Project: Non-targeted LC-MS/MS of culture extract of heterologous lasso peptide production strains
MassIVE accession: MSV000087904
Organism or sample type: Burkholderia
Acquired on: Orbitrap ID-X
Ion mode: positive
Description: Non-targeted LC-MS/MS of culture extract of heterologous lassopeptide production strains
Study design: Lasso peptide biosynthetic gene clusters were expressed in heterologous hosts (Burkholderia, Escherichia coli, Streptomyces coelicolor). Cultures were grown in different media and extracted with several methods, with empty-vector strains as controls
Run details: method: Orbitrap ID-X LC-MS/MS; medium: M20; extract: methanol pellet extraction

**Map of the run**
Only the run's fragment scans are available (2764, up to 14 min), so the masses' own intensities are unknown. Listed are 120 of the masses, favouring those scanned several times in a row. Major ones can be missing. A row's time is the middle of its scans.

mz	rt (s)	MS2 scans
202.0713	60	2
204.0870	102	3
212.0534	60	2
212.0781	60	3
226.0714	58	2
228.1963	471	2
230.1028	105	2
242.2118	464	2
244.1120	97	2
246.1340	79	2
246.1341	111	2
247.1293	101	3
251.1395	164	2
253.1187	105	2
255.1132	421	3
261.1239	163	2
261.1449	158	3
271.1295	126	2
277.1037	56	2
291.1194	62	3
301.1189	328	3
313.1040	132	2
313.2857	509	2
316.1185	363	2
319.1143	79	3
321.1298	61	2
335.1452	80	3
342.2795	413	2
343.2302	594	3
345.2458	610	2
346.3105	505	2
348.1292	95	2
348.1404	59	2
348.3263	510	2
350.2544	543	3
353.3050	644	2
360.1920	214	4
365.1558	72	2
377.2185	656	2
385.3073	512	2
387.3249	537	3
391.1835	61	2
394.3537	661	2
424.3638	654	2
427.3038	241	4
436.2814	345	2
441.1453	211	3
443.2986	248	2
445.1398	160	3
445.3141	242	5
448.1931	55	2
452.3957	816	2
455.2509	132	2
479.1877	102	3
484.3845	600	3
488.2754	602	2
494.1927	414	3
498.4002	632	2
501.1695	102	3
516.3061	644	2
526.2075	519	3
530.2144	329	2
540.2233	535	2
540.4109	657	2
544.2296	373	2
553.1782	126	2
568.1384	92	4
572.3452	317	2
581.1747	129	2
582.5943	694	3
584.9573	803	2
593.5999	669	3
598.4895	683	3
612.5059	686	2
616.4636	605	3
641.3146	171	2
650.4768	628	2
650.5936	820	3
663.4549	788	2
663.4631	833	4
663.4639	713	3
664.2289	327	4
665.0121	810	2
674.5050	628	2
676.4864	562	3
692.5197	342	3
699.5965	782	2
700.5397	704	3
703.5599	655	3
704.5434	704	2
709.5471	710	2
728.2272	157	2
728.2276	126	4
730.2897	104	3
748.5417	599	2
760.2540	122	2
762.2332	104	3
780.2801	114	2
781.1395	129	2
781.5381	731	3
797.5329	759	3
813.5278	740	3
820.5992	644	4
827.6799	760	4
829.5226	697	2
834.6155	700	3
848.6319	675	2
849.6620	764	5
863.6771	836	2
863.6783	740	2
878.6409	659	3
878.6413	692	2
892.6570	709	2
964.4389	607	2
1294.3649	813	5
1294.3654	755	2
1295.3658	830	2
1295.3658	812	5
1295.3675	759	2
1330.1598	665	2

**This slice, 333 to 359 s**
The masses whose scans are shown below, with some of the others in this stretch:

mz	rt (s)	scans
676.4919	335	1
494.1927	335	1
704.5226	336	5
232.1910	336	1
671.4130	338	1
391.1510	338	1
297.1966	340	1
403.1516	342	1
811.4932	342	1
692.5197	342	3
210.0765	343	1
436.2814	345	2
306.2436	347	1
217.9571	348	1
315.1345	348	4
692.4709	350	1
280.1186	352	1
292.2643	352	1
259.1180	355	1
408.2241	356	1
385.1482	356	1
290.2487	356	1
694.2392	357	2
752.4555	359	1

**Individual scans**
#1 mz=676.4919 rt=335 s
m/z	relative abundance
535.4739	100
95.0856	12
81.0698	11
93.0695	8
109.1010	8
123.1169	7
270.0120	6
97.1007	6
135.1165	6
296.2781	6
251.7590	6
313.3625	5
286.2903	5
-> Lipid: PE 31:1 (C36H70NO8P, [M+H]+).
Annotated peaks:
- 81.0698 C6H9+
- 93.0695 C7H9+
- 95.0856 C7H11+
- 97.1007 C7H13+
- 109.1010 C8H13+
- 123.1169 C9H15+
- 135.1165 C10H15+
- 535.4739 C34H63O4+

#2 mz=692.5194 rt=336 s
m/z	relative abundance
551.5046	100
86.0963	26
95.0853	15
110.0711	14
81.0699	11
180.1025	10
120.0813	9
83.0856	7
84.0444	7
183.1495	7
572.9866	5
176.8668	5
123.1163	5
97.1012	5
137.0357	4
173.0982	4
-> Fragments with one fitting formula: 120.0813 C8H10N+, 110.0711 C5H8N3+, 95.0853 C7H11+, 86.0963 C5H12N+, 84.0444 C4H6NO+, 83.0856 C6H11+, 81.0699 C6H9+. No formula scored well. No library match.

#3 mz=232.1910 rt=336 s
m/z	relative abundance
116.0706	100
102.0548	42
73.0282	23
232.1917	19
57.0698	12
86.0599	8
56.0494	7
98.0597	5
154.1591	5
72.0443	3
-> Composition C12H26NO3+; not identified further. (p = 0.99).
Annotated peaks:
- 56.0494 C3H6N+
- 57.0698 C4H9+
- 73.0282 C3H5O2+
- 86.0599 C4H8NO+
- 98.0597 C5H8NO+
- 102.0548 C4H8NO2+
- 116.0706 C5H10NO2+
- 154.1591 C10H20N+
- 232.1917 C12H26NO3+ (precursor)

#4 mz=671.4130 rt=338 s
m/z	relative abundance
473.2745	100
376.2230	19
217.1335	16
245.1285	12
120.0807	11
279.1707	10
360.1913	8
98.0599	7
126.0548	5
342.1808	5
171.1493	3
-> Likely formula C35H54N6O7 ([M+H]+, ion C35H55N6O7+). (p = 1.00).
Structure candidates for C35H54N6O7 [M+H]+, most likely first:
- CC(C)CC(NC(=O)C(Cc1ccccc1)NC(=O)C1CCCN1C(=O)C1CCCN1C(=O)C(NC(=O)C(N)C(C)C)C(C)C)C(=O)O: 0.47
- CCC(C)C(NC(=O)C(Cc1ccccc1)NC(=O)C1CCCN1C(=O)C1CCCN1C(=O)C(NC(=O)C(N)C(C)C)C(C)C)C(=O)O (in silico): 0.03
- other: 0.50
Annotated peaks:
- 98.0599 C5H8NO+
- 120.0807 C8H10N+
- 126.0548 C6H8NO2+
- 217.1335 C13H17N2O+
- 245.1285 C14H17N2O2+
- 279.1707 C15H23N2O3+
- 342.1808 C19H24N3O3+
- 360.1913 C19H26N3O4+
- 376.2230 C20H30N3O4+
- 473.2745 C25H37N4O5+

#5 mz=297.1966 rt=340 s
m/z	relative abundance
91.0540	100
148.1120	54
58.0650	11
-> Likely formula C19H24N2O ([M+H]+, ion C19H25N2O+). (p = 0.98).
Annotated peaks:
- 58.0650 C3H8N+
- 91.0540 C7H7+
- 148.1120 C10H14N+

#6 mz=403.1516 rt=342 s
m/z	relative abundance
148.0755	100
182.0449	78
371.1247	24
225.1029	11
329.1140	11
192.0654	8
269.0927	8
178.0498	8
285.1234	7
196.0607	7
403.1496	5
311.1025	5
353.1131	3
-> Likely formula C20H22N2O7 ([M+H]+, ion C20H23N2O7+). (p = 0.91).
Annotated peaks:
- 148.0755 C9H10NO+
- 178.0498 C9H8NO3+
- 182.0449 C8H8NO4+
- 192.0654 C10H10NO3+
- 196.0607 C9H10NO4+
- 225.1029 C14H13N2O+
- 269.0927 C15H13N2O3+
- 285.1234 C16H17N2O3+
- 311.1025 C17H15N2O4+
- 329.1140 C17H17N2O5+
- 371.1247 C19H19N2O6+
- 403.1496 C20H23N2O7+ (precursor)

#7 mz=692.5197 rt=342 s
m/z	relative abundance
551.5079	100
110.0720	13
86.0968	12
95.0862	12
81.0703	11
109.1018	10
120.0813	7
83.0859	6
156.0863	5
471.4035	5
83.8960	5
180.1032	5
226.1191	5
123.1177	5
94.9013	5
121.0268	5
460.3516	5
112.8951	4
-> Fragments with one fitting formula: 120.0813 C8H10N+, 109.1018 C8H13+, 95.0862 C7H11+, 86.0968 C5H12N+, 83.0859 C6H11+, 81.0703 C6H9+. No formula scored well. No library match.

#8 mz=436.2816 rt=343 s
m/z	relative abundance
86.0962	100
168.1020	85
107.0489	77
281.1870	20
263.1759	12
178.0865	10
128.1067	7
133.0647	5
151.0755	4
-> Likely formula C23H37N3O5 ([M+H]+, ion C23H38N3O5+). (p = 1.00). Class: Carboxylic acids and derivatives.
Annotated peaks:
- 86.0962 C5H12N+
- 107.0489 C7H7O+
- 128.1067 C7H14NO+
- 133.0647 C9H9O+
- 151.0755 C9H11O2+
- 168.1020 C9H14NO2+
- 178.0865 C10H12NO2+
- 263.1759 C15H23N2O2+
- 281.1870 C15H25N2O3+

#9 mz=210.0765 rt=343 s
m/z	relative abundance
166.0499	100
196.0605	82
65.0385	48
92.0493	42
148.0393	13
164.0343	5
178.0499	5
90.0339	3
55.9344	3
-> Composition C10H12NO4+; not identified further. (p = 0.98).
Annotated peaks:
- 65.0385 C5H5+
- 92.0493 C6H6N+
- 148.0393 C8H6NO2+
- 164.0343 C8H6NO3+
- 166.0499 C8H8NO3+
- 178.0499 C9H8NO3+
- 196.0605 C9H10NO4+

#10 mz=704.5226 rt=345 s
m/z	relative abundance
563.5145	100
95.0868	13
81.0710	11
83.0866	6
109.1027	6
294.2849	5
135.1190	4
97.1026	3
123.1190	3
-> Composition C38H75NO8P+; not identified further. (p = 0.91). Class: Glycerophospholipids.
Annotated peaks:
- 563.5145 C33H72O4P+

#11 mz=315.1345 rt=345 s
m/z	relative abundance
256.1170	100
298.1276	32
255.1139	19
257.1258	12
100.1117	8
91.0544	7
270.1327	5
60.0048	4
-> Best ion formula, uncertain: C17H19N2O4+. Some main peaks are unassigned, so the spectrum may be mixed.

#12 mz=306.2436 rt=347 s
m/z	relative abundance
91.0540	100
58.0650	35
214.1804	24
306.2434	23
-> Composition C19H32NO2+; not identified further. (p = 1.00).
Annotated peaks:
- 58.0650 C3H8N+
- 91.0540 C7H7+
- 214.1804 C12H24NO2+
- 306.2434 C19H32NO2+ (precursor)

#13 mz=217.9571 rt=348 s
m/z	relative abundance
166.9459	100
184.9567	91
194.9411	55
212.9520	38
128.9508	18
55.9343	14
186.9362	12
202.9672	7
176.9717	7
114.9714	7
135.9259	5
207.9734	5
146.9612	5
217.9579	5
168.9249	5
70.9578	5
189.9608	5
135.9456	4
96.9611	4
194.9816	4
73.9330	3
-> Likely inorganic or metal-containing ion. (p = 0.80)

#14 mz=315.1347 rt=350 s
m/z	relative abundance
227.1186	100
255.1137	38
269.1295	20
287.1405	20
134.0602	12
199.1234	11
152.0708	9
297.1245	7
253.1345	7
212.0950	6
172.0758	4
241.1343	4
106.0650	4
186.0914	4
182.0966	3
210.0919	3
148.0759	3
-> Tentatively C=CC1=C(C)C(=O)NC1=Cc1[nH]c(C=O)c(CCC(=O)O)c1C or a related isomer (C17H18N2O4, [M+H]+). (p = 0.51). Class: Tetrapyrroles and derivatives.
Structure candidates for C17H18N2O4 [M+H]+, most likely first:
- C=CC1=C(C)C(=O)NC1=Cc1[nH]c(C=O)c(CCC(=O)O)c1C: 0.23
- C=CC1=C(C)C(=Cc2[nH]c(C=O)c(CCC(=O)O)c2C)NC1=O: 0.23
- other: 0.54
Annotated peaks:
- 134.0602 C8H8NO+
- 152.0708 C8H10NO2+
- 172.0758 C11H10NO+
- 199.1234 C13H15N2+
- 227.1186 C14H15N2O+
- 241.1343 C15H17N2O+
- 253.1345 C16H17N2O+
- 255.1137 C15H15N2O2+
- 269.1295 C16H17N2O2+
- 297.1245 C17H17N2O3+

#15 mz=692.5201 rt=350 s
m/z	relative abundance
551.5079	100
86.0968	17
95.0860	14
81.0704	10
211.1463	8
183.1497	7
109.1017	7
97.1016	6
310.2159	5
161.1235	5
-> Composition C37H75NO8P+; not identified further.

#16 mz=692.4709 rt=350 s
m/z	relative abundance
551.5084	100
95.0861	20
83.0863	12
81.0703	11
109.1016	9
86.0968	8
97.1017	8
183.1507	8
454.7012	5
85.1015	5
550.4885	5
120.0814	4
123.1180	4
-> Best ion formula, uncertain: C35H62N7O7+. Another ion of the same compound would help confirm this. Some main peaks are unassigned, so the spectrum may be mixed.

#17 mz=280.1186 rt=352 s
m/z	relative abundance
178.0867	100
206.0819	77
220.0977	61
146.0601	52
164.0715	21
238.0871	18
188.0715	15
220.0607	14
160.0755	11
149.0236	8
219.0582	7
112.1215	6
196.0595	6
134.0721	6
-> Composition C14H18NO5+; not identified further. (p = 0.99).
Annotated peaks:
- 146.0601 C9H8NO+
- 149.0236 C8H5O3+
- 160.0755 C10H10NO+
- 164.0715 C9H10NO2+
- 178.0867 C10H12NO2+
- 188.0715 C11H10NO2+
- 196.0595 C9H10NO4+
- 206.0819 C11H12NO3+
- 220.0607 C11H10NO4+
- 220.0977 C12H14NO3+

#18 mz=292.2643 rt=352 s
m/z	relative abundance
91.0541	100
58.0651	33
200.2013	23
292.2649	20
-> Likely formula C19H34NO ([M]+, ion C19H34NO+). (p = 0.97). Class: Benzene and substituted derivatives.
Structure candidates for C19H34NO [M]+, most likely first:
- C[N+](C)(CCCCCCCCCCO)Cc1ccccc1 (in silico): 0.22
- other: 0.78
Annotated peaks:
- 58.0651 C3H8N+
- 91.0541 C7H7+
- 200.2013 C12H26NO+
- 292.2649 C19H34NO+ (precursor)

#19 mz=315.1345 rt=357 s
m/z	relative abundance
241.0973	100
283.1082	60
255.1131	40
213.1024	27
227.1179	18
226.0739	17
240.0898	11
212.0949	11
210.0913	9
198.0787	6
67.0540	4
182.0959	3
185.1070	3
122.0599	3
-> Likely formula C17H18N2O4 ([M+H]+, ion C17H19N2O4+). (p = 0.80).
Annotated peaks:
- 67.0540 C5H7+
- 210.0913 C14H12NO+
- 212.0949 C13H12N2O+•
- 213.1024 C13H13N2O+
- 226.0739 C13H10N2O2+•
- 227.1179 C14H15N2O+
- 240.0898 C14H12N2O2+•
- 241.0973 C14H13N2O2+
- 255.1131 C15H15N2O2+
- 283.1082 C16H15N2O3+

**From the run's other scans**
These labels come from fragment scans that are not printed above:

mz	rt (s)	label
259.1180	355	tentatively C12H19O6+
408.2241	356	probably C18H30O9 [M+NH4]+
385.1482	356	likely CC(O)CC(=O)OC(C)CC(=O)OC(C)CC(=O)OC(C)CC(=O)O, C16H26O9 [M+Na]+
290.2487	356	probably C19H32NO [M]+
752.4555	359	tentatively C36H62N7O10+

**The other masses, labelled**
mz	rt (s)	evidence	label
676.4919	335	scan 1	PE 31:1, C36H70NO8P [M+H]+
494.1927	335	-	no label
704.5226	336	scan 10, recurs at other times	C38H75NO8P+ (perhaps background, or a peak's tail)
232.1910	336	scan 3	C12H26NO3+
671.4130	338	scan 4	probably C35H54N6O7 [M+H]+
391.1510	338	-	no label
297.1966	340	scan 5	probably C19H24N2O [M+H]+
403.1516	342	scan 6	probably C20H22N2O7 [M+H]+
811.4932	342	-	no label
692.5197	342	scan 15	probably C37H75NO8P+
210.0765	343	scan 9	C10H12NO4+
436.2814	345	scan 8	probably C23H37N3O5 [M+H]+
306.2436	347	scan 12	C19H32NO2+
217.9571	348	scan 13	probably an inorganic or metal-containing ion
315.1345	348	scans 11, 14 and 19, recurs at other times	tentatively C=CC1=C(C)C(=O)NC1=Cc1[nH]c(C=O)c(CCC(=O)O)c1C or an isomer, C17H18N2O4 [M+H]+ (perhaps background, or a peak's tail)
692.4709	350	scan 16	tentatively C35H62N7O7+ (the spectrum may be mixed)
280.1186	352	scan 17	C14H18NO5+
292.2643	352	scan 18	probably C19H34NO [M]+
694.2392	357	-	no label